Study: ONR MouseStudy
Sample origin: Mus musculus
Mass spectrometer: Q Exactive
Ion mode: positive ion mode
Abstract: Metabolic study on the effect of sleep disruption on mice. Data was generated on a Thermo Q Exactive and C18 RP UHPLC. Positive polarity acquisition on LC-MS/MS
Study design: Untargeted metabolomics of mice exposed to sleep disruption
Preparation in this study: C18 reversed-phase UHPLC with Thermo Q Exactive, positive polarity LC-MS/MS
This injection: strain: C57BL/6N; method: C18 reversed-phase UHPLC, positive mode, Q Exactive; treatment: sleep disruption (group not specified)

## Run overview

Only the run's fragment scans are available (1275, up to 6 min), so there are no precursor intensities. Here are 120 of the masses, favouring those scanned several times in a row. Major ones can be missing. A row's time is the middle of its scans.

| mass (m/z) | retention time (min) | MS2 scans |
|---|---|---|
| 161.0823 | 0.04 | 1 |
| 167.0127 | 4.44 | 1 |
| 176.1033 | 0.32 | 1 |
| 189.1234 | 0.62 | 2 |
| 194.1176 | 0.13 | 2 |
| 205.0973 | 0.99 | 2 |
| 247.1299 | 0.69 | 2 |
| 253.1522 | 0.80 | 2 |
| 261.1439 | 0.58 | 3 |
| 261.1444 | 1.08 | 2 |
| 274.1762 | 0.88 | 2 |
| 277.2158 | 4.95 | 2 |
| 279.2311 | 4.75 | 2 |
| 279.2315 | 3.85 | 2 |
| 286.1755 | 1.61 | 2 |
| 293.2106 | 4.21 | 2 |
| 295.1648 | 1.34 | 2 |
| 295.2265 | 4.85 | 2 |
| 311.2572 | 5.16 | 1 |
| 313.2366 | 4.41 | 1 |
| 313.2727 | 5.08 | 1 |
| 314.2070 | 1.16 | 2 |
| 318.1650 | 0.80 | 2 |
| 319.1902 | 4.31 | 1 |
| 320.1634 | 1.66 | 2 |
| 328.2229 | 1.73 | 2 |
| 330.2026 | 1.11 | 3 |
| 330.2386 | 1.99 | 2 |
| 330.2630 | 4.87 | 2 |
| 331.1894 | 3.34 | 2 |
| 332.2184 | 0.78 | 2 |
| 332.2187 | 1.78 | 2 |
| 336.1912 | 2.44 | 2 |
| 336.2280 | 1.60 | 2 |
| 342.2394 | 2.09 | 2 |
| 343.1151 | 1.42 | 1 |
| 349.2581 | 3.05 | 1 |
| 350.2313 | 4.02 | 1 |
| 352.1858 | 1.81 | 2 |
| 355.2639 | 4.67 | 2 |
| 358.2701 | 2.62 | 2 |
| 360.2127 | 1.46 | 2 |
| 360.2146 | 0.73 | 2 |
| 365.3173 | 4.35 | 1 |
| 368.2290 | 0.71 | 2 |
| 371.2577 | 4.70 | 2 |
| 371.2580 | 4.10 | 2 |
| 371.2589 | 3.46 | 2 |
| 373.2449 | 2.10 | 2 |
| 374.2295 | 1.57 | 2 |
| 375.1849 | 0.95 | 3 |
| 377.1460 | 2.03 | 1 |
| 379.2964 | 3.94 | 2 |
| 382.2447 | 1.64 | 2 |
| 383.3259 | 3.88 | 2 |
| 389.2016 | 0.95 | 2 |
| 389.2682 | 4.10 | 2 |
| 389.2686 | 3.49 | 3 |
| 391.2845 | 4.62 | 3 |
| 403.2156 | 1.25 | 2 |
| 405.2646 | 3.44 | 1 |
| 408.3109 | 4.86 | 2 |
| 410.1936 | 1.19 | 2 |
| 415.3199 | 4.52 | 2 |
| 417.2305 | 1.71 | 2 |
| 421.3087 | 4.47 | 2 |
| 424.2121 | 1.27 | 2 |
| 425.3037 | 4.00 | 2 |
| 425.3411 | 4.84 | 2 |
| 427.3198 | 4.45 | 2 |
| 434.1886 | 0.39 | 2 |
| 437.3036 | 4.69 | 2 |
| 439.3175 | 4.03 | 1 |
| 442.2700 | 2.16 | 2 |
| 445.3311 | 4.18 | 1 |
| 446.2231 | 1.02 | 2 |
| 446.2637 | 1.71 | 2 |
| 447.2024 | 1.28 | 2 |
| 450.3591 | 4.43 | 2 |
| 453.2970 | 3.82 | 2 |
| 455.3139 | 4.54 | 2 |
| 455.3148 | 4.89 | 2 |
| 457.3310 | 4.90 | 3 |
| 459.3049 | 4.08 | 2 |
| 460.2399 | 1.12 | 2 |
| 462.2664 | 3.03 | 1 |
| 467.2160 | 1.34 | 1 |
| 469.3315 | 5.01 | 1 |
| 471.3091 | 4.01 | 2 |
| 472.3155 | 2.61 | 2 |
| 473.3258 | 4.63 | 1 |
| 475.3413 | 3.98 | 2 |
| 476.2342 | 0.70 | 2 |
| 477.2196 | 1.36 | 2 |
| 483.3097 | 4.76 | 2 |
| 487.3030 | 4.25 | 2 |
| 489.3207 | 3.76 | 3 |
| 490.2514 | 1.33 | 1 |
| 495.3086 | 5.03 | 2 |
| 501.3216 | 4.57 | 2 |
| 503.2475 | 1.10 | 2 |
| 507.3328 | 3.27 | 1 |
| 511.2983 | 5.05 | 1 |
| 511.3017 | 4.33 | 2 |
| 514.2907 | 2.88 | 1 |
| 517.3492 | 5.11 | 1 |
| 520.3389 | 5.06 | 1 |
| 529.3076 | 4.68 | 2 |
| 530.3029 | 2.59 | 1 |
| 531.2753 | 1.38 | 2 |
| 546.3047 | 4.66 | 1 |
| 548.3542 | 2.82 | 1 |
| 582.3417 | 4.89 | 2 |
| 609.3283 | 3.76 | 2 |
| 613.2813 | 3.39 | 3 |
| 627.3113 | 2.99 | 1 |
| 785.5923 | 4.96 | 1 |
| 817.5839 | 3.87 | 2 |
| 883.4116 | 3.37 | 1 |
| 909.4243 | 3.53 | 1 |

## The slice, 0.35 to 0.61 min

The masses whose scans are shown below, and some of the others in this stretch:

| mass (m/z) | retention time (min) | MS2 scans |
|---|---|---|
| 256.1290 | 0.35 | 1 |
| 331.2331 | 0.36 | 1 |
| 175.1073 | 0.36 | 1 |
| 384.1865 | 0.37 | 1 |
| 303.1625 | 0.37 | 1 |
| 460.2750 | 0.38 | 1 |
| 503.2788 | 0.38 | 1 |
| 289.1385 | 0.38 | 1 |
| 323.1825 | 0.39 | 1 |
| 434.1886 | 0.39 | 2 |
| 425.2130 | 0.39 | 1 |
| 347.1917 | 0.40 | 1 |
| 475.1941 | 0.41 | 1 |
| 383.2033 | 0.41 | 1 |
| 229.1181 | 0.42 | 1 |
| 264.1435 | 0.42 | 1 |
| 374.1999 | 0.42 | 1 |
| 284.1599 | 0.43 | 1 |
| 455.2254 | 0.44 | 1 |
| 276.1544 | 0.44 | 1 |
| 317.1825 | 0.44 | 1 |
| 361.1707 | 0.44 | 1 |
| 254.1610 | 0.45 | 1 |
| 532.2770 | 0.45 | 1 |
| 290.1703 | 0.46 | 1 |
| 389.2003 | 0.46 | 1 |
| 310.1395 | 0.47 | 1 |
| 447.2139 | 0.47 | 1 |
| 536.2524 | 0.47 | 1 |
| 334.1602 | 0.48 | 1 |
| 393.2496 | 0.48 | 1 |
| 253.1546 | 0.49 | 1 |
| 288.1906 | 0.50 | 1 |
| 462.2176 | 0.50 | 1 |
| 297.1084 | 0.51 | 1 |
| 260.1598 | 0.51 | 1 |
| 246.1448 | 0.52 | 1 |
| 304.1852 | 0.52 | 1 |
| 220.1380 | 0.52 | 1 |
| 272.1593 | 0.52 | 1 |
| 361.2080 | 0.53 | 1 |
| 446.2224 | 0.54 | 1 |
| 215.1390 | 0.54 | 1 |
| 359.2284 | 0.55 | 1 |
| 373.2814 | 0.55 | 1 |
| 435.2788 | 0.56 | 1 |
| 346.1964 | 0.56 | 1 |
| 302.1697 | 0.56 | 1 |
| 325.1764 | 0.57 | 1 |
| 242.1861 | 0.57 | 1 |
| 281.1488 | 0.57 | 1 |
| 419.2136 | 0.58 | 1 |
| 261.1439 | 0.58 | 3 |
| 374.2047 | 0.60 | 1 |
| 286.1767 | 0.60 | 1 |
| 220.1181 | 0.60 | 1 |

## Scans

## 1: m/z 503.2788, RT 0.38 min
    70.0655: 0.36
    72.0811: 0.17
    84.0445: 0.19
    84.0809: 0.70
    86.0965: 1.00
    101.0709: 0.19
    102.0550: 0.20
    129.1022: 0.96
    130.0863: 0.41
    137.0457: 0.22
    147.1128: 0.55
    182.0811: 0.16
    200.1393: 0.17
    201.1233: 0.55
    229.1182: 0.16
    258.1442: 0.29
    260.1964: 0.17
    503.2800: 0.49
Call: Low-mass fragments fit 147.1128 C6H15N2O2+, 102.0550 C4H8NO2+, 86.0965 C5H12N+, 84.0809 C5H10N+, 70.0655 C4H8N+. Often a marker: 86.0965 (leucine or isoleucine immonium), 84.0809 (lysine or pipecolate immonium), 70.0655 (proline immonium); isomers are possible. No confident formula. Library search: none.

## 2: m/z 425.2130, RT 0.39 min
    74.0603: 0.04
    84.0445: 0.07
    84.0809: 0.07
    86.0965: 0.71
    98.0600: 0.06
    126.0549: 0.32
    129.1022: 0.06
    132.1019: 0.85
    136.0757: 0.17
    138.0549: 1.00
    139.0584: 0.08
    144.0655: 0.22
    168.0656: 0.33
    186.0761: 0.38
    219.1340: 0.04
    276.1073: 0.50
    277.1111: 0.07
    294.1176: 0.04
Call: Low-mass fragments fit 144.0655 C6H10NO3+, 86.0965 C5H12N+, 84.0809 C5H10N+, 84.0445 C4H6NO+. Often a marker: 86.0965 (leucine or isoleucine immonium); isomers are possible. No confident formula. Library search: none.

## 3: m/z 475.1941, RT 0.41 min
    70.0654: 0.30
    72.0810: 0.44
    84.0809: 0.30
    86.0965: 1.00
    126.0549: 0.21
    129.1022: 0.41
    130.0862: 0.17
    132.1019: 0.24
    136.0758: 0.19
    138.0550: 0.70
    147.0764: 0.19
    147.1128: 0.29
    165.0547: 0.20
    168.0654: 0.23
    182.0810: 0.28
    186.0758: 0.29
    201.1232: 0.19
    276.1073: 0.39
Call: Low-mass fragments fit 147.1128 C6H15N2O2+, 86.0965 C5H12N+, 84.0809 C5H10N+, 72.0810 C4H10N+, 70.0654 C4H8N+. Often a marker: 86.0965 (leucine or isoleucine immonium), 84.0809 (lysine or pipecolate immonium), 70.0654 (proline immonium); isomers are possible. Candidate ion formulas, none certain: C20H31N2O11+, score 0.16. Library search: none.

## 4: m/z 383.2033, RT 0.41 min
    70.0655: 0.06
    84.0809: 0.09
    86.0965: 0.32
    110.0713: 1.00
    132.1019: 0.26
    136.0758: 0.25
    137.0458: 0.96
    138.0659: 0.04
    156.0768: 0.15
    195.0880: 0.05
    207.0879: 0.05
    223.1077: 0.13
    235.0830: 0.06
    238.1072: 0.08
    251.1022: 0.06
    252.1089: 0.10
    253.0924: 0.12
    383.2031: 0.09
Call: Ion formula probably C16H27N6O5+. The call may need more than this one scan. Confidence 0.60.
Structure candidates for C16H26N6O5 [M+H]+, most likely first:
- PyroGlu-Pro-Arg, NC(N)=NCCCC(NC(=O)C1CCCN1C(=O)C1CCC(=O)N1)C(=O)O (31%)
- not listed (69%)

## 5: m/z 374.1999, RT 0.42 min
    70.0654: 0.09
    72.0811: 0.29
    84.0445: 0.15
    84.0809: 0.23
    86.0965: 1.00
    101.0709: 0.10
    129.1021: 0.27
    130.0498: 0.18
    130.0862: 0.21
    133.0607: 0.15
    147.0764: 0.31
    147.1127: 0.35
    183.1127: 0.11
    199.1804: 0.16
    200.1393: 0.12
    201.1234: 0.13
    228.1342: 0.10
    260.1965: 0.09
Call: Low-mass fragments fit 147.1127 C6H15N2O2+, 147.0764 C5H11N2O3+, 86.0965 C5H12N+, 84.0809 C5H10N+, 72.0811 C4H10N+. Often a marker: 86.0965 (leucine or isoleucine immonium), 84.0809 (lysine or pipecolate immonium); isomers are possible. No confident formula. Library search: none.

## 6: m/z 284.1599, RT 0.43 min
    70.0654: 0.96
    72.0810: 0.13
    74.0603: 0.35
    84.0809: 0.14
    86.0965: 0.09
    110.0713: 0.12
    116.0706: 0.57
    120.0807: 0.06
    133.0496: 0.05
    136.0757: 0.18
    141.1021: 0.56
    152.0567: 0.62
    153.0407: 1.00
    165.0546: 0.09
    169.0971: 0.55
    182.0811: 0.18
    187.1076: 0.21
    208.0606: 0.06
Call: Ion formula C13H22N3O4+; adduct and structure open. Confidence 0.94.

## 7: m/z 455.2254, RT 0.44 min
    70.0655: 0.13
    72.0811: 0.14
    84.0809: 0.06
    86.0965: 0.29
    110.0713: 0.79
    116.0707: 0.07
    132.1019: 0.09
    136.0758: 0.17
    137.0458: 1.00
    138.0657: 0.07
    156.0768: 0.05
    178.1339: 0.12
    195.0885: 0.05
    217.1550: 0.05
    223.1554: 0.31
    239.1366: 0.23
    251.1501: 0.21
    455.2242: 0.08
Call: Low-mass fragments fit 138.0657 C6H8N3O+, 116.0707 C5H10NO2+, 86.0965 C5H12N+, 72.0811 C4H10N+, 70.0655 C4H8N+. Often a marker: 86.0965 (leucine or isoleucine immonium); isomers are possible. No confident formula. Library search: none.

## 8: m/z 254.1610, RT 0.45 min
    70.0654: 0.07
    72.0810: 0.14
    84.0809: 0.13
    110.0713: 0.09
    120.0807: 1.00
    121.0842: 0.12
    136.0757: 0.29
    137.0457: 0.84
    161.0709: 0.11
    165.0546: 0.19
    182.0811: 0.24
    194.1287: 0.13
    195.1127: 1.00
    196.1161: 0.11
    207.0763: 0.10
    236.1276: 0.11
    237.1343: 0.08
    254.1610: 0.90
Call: Tentatively Verpacamide A, NC(N)=NCCCC1NC(=O)C2CCCN2C1=O or a related isomer (C11H19N5O2, [M+H]+). Confidence 0.51. Class: Carboxylic acids and derivatives.

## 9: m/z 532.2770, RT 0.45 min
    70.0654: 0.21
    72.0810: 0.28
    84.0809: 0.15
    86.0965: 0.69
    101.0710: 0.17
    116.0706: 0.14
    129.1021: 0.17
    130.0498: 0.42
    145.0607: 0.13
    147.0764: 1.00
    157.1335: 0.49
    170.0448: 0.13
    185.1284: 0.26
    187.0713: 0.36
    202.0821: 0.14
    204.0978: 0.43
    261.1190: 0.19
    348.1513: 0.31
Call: Low-mass fragments fit 147.0764 C5H11N2O3+, 130.0498 C5H8NO3+, 86.0965 C5H12N+, 72.0810 C4H10N+, 70.0654 C4H8N+. Often a marker: 70.0654 (proline immonium); isomers are possible. No confident formula. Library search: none.

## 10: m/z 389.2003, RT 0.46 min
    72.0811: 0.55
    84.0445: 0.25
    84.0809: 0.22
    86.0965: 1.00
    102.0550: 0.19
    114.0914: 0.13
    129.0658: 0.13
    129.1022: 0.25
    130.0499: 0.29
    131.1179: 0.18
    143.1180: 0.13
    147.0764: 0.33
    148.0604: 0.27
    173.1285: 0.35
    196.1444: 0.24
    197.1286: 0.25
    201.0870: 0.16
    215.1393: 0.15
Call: Low-mass fragments fit 147.0764 C5H11N2O3+, 130.0499 C5H8NO3+, 86.0965 C5H12N+, 84.0445 C4H6NO+, 72.0811 C4H10N+. Often a marker: 86.0965 (leucine or isoleucine immonium), 84.0445 (glutamate or glutamine fragment); isomers are possible. No confident formula. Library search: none.

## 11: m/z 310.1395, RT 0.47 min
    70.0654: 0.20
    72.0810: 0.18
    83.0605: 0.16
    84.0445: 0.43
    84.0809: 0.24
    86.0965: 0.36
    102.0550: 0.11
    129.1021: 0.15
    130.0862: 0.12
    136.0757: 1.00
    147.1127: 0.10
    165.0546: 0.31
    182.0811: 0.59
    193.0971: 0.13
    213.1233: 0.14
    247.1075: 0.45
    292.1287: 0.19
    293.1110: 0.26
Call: Precursor loses H2O to 292.1287. Tentatively Gln-Tyr, NC(=O)CCC(N)C(=O)NC(Cc1ccc(O)cc1)C(=O)O or a related isomer (C14H19N3O5, [M+H]+). Confidence 0.69.

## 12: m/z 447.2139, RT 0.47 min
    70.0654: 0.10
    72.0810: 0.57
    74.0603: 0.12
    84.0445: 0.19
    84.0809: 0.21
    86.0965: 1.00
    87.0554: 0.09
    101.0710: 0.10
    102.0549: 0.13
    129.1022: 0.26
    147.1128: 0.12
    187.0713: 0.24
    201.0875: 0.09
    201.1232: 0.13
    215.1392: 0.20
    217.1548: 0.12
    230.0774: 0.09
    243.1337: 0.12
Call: Low-mass fragments fit 102.0549 C4H8NO2+, 86.0965 C5H12N+, 84.0809 C5H10N+, 84.0445 C4H6NO+, 72.0810 C4H10N+. Often a marker: 86.0965 (leucine or isoleucine immonium), 84.0809 (lysine or pipecolate immonium), 84.0445 (glutamate or glutamine fragment); isomers are possible. Candidate ion formulas, none certain: C23H31N2O7+, score 0.11. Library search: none.

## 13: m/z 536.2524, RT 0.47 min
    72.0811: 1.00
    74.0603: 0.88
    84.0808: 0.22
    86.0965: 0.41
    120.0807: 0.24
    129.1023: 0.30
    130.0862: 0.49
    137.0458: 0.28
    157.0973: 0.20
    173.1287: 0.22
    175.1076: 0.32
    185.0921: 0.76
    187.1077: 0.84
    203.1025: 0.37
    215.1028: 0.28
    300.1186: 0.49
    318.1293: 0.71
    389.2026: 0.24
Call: Low-mass fragments fit 86.0965 C5H12N+, 84.0808 C5H10N+, 74.0603 C3H8NO+, 72.0811 C4H10N+. Often a marker: 86.0965 (leucine or isoleucine immonium), 84.0808 (lysine or pipecolate immonium); isomers are possible. No confident formula. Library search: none.

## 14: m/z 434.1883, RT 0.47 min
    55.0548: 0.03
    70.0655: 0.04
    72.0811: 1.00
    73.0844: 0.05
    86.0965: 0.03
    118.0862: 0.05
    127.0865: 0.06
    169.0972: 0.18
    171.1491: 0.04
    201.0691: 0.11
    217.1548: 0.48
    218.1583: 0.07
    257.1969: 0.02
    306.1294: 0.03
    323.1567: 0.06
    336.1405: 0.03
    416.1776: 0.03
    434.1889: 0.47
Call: Likely formula C17H31N5O4S2 ([M+H]+, ion C17H32N5O4S2+). A better scan would help confirm this. Confidence 0.77.

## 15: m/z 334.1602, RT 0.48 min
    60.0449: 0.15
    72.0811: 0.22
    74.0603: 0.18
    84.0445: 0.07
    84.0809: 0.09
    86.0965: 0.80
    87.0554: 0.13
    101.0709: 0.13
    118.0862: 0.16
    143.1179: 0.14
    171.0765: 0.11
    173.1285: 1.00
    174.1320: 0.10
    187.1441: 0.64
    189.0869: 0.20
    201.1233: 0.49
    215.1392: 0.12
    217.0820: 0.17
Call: Likely formula C13H23N3O7 ([M+H]+, ion C13H24N3O7+). Confidence 0.97. Class: Polypeptides.
Structure candidates for C13H23N3O7 [M+H]+, most likely first:
- Ser-Leu-Asp, CC(C)CC(NC(=O)C(N)CO)C(=O)NC(CC(=O)O)C(=O)O (11%)
- Ser-Ile-Asp, CCC(C)C(NC(=O)C(N)CO)C(=O)NC(CC(=O)O)C(=O)O (3%)
- not listed (86%)

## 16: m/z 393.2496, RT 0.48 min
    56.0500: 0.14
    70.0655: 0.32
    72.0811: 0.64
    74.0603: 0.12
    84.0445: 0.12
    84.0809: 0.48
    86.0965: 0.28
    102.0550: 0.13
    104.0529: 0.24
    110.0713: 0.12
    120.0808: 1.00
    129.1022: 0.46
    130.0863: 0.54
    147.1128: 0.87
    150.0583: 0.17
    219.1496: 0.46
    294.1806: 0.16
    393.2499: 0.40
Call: Tentatively phenylalanylvalyllysine, CC(C)C(NC(=O)C(N)Cc1ccccc1)C(=O)NC(CCCCN)C(=O)O or a related isomer (C20H32N4O4, [M+H]+). Confidence 0.52. Class: Polypeptides.
Structure candidates for C20H32N4O4 [M+H]+, most likely first:
- phenylalanylvalyllysine, CC(C)C(NC(=O)C(N)Cc1ccccc1)C(=O)NC(CCCCN)C(=O)O (11%)
- valylphenylalanyllysine, CC(C)C(N)C(=O)NC(Cc1ccccc1)C(=O)NC(CCCCN)C(=O)O (4%)
- not listed (85%)

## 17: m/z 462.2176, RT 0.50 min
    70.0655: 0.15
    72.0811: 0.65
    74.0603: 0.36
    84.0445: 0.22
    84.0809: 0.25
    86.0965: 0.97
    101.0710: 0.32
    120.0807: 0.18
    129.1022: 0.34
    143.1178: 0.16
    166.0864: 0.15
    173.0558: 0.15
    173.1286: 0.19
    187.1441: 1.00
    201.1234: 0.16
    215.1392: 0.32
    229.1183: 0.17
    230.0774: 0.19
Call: Ion formula probably C18H32N5O9+. Confidence 0.72.

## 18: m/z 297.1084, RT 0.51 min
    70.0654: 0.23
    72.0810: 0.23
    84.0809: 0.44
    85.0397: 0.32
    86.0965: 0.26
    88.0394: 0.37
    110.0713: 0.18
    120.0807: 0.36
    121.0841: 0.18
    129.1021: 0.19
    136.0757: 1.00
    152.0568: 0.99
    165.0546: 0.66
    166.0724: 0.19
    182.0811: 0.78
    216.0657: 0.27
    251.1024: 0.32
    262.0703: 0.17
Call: Precursor loses H2O + NH3 to 262.0703, CH2O2 to 251.1024. Likely Aspartyltyrosine, NC(CC(=O)O)C(=O)NC(Cc1ccc(O)cc1)C(=O)O or a close isomer (C13H16N2O6, [M+H]+). Confidence 0.76. Class: Carboxylic acids and derivatives.

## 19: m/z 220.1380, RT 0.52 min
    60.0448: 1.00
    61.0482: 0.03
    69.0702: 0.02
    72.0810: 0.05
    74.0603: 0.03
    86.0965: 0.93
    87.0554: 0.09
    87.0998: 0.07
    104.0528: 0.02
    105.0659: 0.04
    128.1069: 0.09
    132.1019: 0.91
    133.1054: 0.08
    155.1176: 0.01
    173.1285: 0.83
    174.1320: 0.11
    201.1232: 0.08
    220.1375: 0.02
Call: Tentatively Serylleucine, CC(C)CC(NC(=O)C(N)CO)C(=O)O or a related isomer (C9H18N2O4, [M+H]+). Confidence 0.57. Class: Carboxylic acids and derivatives. The selected precursor is its M+1 isotope peak.

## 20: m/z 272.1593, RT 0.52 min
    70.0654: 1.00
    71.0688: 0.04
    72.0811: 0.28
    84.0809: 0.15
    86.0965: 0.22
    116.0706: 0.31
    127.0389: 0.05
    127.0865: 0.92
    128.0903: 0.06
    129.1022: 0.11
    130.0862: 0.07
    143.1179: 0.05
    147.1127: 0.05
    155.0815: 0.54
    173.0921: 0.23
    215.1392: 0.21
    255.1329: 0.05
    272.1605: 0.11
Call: Tentatively Gly-Pro-Val, CC(C)C(NC(=O)C1CCCN1C(=O)CN)C(=O)O or a related isomer (C12H21N3O4, [M+H]+). Confidence 0.65. Class: Polypeptides.

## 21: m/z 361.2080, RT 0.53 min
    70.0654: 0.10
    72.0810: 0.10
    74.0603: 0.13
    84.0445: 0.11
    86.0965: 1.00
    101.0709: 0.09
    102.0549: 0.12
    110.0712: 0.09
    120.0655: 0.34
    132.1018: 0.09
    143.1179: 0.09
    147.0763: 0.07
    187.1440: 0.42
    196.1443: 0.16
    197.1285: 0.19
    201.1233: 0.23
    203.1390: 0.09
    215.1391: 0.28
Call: Tentatively Leu-Gln-Thr, CC(C)CC(N)C(=O)NC(CCC(N)=O)C(=O)NC(C(=O)O)C(C)O or a related isomer (C15H28N4O6, [M+H]+). Confidence 0.52.
Structure candidates for C15H28N4O6 [M+H]+, most likely first:
- Leu-Gln-Thr, CC(C)CC(N)C(=O)NC(CCC(N)=O)C(=O)NC(C(=O)O)C(C)O (33%)
- Leu-Thr-Gln, CC(C)CC(N)C(=O)NC(C(=O)NC(CCC(N)=O)C(=O)O)C(C)O (5%)
- Ile-Gln-Thr, CCC(C)C(N)C(=O)NC(CCC(N)=O)C(=O)NC(C(=O)O)C(C)O (5%)
- not listed (57%)

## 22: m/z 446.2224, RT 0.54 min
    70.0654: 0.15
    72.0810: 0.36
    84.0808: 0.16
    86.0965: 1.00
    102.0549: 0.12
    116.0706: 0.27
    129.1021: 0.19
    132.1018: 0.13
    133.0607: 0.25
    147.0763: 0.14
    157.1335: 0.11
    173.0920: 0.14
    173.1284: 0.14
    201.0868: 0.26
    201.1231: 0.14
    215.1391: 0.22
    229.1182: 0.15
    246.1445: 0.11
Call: Likely formula C18H31N5O8 ([M+H]+, ion C18H32N5O8+). Confidence 0.75.

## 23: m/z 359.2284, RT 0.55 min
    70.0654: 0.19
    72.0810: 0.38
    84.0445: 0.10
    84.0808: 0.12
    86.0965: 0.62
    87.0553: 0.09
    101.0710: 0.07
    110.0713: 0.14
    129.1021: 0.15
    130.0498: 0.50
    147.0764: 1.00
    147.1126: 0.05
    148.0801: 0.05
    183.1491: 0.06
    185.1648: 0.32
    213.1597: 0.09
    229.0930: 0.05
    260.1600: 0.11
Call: Likely formula C16H30N4O5 ([M+H]+, ion C16H31N4O5+). Confidence 0.96.
Structure candidates for C16H30N4O5 [M+H]+, most likely first:
- Val-Leu-Gln, CC(C)CC(NC(=O)C(N)C(C)C)C(=O)NC(CCC(N)=O)C(=O)O (21%)
- Val-Ile-Gln, CCC(C)C(NC(=O)C(N)C(C)C)C(=O)NC(CCC(N)=O)C(=O)O (12%)
- not listed (67%)

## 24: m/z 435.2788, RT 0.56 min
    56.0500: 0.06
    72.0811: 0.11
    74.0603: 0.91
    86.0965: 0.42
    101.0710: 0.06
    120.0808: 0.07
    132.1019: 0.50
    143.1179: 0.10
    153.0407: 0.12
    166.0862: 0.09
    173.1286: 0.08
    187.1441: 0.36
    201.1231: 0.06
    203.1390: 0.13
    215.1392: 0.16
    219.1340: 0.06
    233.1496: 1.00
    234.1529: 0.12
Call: Low-mass fragments fit 101.0710 C4H9N2O+, 86.0965 C5H12N+, 74.0603 C3H8NO+, 72.0811 C4H10N+, 56.0500 C3H6N+. Often a marker: 86.0965 (leucine or isoleucine immonium); isomers are possible. No confident formula. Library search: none.

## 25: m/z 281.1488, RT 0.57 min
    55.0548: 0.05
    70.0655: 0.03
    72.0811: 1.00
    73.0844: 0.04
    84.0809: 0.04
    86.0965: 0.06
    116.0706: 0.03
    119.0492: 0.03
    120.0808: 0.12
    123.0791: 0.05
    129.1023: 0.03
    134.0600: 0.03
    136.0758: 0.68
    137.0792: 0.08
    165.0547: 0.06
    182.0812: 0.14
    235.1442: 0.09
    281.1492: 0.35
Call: Ion formula C14H21N2O4+; adduct and structure open. Confidence 1.00. Class: Carboxylic acids and derivatives.

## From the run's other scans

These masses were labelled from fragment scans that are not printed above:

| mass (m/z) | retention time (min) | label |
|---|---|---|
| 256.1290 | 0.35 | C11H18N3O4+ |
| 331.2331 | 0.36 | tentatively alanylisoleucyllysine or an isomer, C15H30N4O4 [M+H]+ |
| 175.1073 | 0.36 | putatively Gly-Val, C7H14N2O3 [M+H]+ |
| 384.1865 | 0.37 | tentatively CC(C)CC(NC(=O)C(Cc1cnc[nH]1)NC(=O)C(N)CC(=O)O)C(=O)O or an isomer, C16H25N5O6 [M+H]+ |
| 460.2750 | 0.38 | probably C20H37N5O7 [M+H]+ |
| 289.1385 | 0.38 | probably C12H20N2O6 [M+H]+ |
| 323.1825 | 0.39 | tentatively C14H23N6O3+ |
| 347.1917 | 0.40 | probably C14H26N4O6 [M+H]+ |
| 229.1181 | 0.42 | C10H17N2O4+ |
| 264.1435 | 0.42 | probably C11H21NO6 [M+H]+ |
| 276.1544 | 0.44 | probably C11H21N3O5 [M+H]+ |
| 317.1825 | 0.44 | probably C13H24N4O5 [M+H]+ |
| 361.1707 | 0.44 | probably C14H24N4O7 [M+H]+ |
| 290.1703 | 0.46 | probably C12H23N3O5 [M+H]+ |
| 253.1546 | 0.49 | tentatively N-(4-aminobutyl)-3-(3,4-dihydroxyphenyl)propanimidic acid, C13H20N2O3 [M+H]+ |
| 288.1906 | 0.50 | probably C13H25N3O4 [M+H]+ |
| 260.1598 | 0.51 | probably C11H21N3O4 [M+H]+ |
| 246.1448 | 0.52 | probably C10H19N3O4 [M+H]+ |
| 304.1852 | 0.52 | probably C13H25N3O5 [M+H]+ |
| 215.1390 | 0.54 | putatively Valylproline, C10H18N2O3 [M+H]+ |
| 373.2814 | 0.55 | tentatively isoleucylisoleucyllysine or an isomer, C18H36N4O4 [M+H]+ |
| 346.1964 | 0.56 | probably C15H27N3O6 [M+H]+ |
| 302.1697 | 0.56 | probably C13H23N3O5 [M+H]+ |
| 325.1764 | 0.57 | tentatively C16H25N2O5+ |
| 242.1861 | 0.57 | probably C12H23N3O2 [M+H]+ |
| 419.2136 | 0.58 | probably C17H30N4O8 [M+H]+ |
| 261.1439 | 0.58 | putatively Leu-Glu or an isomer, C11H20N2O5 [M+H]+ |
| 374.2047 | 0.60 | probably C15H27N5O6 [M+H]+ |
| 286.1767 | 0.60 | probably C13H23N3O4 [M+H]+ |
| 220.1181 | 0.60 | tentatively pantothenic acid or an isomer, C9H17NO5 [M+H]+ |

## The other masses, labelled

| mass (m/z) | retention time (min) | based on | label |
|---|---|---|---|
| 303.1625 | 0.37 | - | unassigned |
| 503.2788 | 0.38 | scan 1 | unassigned |
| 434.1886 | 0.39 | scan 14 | probably C17H31N5O4S2 [M+H]+ |
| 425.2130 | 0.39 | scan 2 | unassigned |
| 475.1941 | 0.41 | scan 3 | unassigned |
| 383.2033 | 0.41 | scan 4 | tentatively C16H27N6O5+ |
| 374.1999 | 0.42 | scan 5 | unassigned |
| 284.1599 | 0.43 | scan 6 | C13H22N3O4+ |
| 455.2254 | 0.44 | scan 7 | unassigned |
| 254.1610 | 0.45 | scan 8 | tentatively Verpacamide A or an isomer, C11H19N5O2 [M+H]+ |
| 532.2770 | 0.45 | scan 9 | unassigned |
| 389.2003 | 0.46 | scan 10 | unassigned |
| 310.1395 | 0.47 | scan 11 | tentatively Gln-Tyr or an isomer, C14H19N3O5 [M+H]+ |
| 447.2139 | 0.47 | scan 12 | unassigned |
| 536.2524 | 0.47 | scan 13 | unassigned |
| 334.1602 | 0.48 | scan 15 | probably C13H23N3O7 [M+H]+ |
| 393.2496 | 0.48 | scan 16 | tentatively phenylalanylvalyllysine or an isomer, C20H32N4O4 [M+H]+ |
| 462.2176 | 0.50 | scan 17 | tentatively C18H32N5O9+ |
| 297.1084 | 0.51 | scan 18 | likely Aspartyltyrosine or an isomer, C13H16N2O6 [M+H]+ |
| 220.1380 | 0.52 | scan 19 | perhaps an isotope peak of C9H19N2O4+ |
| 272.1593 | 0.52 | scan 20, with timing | tentatively Gly-Pro-Val or an isomer, C12H21N3O4 [M+H]+, though it may just be [M+H-H2O]+ of the molecule that gives 290.1703 (C12H23N3O5) |
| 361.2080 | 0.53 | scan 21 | tentatively Leu-Gln-Thr or an isomer, C15H28N4O6 [M+H]+ |
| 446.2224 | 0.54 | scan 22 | probably C18H31N5O8 [M+H]+ |
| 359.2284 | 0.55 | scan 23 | probably C16H30N4O5 [M+H]+ |
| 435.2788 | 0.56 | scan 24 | unassigned |
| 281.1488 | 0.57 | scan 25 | C14H21N2O4+ |